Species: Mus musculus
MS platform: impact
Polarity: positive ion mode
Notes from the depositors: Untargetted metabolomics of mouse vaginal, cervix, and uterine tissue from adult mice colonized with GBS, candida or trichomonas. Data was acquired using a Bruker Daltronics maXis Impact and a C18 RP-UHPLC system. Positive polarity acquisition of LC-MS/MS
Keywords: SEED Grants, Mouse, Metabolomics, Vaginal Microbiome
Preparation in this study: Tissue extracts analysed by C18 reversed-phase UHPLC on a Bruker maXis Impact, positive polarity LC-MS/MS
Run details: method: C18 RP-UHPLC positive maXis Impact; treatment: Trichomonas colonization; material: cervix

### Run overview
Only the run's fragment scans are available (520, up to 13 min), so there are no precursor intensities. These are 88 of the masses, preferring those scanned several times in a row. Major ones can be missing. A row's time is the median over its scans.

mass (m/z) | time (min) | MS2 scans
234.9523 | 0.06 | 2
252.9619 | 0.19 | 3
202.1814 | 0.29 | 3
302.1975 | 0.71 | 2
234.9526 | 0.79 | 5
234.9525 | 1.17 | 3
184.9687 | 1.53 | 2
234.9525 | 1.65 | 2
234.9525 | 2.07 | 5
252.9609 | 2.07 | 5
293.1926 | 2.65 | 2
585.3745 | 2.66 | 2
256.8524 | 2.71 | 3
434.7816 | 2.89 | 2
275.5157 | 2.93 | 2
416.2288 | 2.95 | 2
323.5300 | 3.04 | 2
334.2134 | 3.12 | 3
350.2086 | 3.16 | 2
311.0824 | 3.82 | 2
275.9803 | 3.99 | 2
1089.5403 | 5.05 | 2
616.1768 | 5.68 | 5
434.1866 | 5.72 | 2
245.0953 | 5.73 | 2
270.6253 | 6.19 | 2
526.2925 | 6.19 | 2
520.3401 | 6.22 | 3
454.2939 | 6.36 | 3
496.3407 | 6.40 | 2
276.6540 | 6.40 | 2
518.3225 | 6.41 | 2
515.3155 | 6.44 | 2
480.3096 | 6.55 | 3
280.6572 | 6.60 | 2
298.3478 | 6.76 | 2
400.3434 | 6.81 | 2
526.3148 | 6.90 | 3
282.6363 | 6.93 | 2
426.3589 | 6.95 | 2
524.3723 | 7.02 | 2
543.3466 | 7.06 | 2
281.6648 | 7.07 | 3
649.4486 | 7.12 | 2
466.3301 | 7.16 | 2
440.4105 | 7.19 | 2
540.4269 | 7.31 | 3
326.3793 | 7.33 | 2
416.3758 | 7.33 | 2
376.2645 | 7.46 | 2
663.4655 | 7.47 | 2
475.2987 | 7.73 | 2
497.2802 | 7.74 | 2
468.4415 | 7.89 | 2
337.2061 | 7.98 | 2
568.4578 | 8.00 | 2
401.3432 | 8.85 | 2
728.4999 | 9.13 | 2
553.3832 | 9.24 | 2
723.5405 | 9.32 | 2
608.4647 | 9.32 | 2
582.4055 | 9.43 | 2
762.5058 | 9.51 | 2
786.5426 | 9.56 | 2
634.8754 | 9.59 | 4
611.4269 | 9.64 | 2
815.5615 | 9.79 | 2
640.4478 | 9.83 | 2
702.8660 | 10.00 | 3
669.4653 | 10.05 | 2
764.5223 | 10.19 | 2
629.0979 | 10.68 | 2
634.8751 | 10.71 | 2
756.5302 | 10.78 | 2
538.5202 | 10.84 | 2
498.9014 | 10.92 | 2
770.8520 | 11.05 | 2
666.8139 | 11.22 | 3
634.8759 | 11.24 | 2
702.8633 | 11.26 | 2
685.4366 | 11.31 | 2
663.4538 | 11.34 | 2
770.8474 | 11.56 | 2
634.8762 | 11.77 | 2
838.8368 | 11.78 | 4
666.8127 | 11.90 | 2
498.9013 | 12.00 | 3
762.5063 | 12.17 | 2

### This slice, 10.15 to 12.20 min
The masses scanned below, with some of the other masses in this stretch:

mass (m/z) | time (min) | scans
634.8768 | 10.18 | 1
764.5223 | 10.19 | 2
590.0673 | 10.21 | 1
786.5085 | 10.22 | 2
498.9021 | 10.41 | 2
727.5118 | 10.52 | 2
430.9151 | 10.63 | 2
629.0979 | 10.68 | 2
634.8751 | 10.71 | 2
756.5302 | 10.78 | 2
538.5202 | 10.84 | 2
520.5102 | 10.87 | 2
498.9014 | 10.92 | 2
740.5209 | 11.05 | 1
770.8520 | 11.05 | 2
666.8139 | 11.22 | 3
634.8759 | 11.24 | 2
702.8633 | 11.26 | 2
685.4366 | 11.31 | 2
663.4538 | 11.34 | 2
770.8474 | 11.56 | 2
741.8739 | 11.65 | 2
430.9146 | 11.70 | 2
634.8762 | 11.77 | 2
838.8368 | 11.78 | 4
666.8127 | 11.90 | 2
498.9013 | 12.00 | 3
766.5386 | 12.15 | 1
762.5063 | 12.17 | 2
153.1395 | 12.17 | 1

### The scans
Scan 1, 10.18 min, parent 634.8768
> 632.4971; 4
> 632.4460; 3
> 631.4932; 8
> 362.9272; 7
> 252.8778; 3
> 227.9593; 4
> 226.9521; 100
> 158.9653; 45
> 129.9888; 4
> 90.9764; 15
Reads as salt cluster ion.

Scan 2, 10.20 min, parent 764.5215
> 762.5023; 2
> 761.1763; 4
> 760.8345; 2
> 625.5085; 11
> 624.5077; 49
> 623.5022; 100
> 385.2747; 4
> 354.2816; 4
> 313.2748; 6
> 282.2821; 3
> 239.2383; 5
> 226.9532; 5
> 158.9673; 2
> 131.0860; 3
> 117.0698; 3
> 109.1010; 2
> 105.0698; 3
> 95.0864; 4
Assigned product ions: 313.2748 C19H37O3+, 239.2383 C16H31O+, 95.0864 C7H11+. [M+H]+ of PE 38:6, C43H74NO8P (rule-based lipid annotation).

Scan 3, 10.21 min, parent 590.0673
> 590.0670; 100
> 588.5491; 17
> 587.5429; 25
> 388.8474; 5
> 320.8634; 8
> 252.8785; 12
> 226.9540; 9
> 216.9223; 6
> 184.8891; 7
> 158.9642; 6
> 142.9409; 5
Reads as inorganic or metal-containing ion.

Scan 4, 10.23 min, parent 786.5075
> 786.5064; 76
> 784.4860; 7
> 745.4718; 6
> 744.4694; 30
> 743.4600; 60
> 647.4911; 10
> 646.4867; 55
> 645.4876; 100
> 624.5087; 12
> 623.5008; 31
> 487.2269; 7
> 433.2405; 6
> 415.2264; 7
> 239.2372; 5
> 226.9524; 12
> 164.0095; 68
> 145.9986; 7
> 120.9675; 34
Assigned ions: 164.0095 C2H8NNaO4P+, 145.9986 C2H6NNaO3P+. A weak lead: PE 38:6, C43H74NO8P, [M+Na]+.

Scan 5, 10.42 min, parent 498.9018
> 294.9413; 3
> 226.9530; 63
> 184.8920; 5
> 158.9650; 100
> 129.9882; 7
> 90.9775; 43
Reads as salt cluster ion.

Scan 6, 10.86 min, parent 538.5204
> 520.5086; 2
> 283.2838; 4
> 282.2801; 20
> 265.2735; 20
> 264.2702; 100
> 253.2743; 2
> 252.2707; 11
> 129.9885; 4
Assigned ions: 282.2801 C18H36NO+, 264.2702 C18H34N+, 252.2707 C17H34N+. ceramide; Cer 18:1;O2/16:0; C34H67NO3; [M+H]+.

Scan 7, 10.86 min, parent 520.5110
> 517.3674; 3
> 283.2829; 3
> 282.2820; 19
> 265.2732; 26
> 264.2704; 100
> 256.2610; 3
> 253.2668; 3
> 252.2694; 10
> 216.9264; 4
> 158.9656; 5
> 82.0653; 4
Appears at about the same time as scan 6, and the two masses fit one molecule, C34H67NO3, as [M+H]+ there and [M+H-H2O]+ here. Fragment formulas: 282.2820 C18H36NO+, 264.2704 C18H34N+, 252.2694 C17H34N+, 82.0653 C5H8N+. Level 3: Cer 18:1;O2/16:0 | C34H67NO3 | [M+H-H2O]+.

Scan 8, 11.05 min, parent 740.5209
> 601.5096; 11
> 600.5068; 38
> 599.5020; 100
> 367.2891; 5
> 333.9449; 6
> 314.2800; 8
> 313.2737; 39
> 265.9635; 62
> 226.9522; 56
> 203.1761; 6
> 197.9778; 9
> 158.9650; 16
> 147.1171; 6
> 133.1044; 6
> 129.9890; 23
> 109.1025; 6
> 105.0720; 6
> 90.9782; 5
Fragments: 313.2737 C19H37O3+, 109.1025 C8H13+. Level 3: PE 36:4 | C41H74NO8P | [M+H]+.

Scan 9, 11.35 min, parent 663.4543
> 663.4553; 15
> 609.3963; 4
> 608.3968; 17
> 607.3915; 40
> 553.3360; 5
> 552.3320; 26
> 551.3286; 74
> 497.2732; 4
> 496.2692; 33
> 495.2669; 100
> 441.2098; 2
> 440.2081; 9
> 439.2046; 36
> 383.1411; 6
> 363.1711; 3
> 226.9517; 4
Assigned ions: 607.3915 C38H56O4P+, 551.3286 C34H48O4P+, 495.2669 C30H40O4P+, 439.2046 C26H32O4P+, 383.1411 C22H24O4P+. Tris(2,4-di-tert-butylphenyl)phosphate, C42H63O4P, [M+H]+, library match (level 2). SMILES c1cc(C(C)(C)C)cc(C(C)(C)C)c1OP(=O)(Oc1ccc(C(C)(C)C)cc1C(C)(C)C)Oc1ccc(C(C)(C)C)cc1C(C)(C)C

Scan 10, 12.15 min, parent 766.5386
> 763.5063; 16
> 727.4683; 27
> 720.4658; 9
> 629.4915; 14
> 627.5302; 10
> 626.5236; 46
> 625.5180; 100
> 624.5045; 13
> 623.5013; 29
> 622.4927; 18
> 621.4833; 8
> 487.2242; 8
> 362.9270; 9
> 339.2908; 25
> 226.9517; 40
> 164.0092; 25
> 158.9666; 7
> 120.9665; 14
Fragments: 629.4915 C36H70O6P+, 339.2908 C21H39O3+. [M+H]+ of PE 38:5, C43H76NO8P (rule-based lipid annotation). Only the total of carbons and double bonds is known.

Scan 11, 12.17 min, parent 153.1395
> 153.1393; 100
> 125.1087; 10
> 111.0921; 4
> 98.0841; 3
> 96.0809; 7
Assigned product ions: 125.1087 C7H13N2+, 111.0921 C6H11N2+, 96.0809 C6H10N+. Ion formula C9H17N2+; adduct and structure open.

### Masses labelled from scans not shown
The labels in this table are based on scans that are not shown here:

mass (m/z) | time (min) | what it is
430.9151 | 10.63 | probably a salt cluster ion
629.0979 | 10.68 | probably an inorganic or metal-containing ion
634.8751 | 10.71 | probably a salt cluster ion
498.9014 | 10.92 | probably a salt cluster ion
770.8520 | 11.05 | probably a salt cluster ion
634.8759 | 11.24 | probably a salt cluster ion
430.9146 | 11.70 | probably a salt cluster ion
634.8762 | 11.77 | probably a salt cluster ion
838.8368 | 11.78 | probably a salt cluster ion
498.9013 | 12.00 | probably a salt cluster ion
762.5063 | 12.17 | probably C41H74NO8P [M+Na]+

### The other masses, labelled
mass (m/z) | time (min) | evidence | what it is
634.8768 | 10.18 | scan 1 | probably a salt cluster ion
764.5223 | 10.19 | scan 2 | PE 38:6, C43H74NO8P [M+H]+
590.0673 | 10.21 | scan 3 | probably an inorganic or metal-containing ion
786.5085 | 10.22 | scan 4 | tentatively PE 38:6, C43H74NO8P [M+Na]+
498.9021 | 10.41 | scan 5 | probably a salt cluster ion
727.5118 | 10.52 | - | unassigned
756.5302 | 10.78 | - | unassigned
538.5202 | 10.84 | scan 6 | Cer 18:1;O2/16:0, C34H67NO3 [M+H]+
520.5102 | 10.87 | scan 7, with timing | probably [M+H-H2O]+ of the molecule that gives 538.5202 (Cer 18:1;O2/16:0)
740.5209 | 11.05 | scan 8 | PE 36:4, C41H74NO8P [M+H]+
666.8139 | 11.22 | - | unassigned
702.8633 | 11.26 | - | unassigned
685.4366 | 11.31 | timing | probably [M+Na]+ of the molecule that gives 663.4538 (putatively Tris(2,4-di-tert-butylphenyl)phosphate), usually a lab contaminant
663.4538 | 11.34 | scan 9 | putatively Tris(2,4-di-tert-butylphenyl)phosphate, C42H63O4P [M+H]+, usually a lab contaminant
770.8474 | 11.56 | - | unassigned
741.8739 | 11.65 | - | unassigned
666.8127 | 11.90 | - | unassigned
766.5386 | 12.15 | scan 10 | PE 38:5, C43H76NO8P [M+H]+
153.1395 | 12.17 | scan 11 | C9H17N2+

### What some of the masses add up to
- At 10.84 min, 2 masses probably come from one molecule, Cer 18:1;O2/16:0 (C34H67NO3): 538.5202 [M+H]+ and 520.5102 [M+H-H2O]+.
- At 11.34 min, 2 masses probably come from one molecule, putatively Tris(2,4-di-tert-butylphenyl)phosphate (C42H63O4P), usually a lab contaminant: 663.4538 [M+H]+ and 685.4366 [M+Na]+.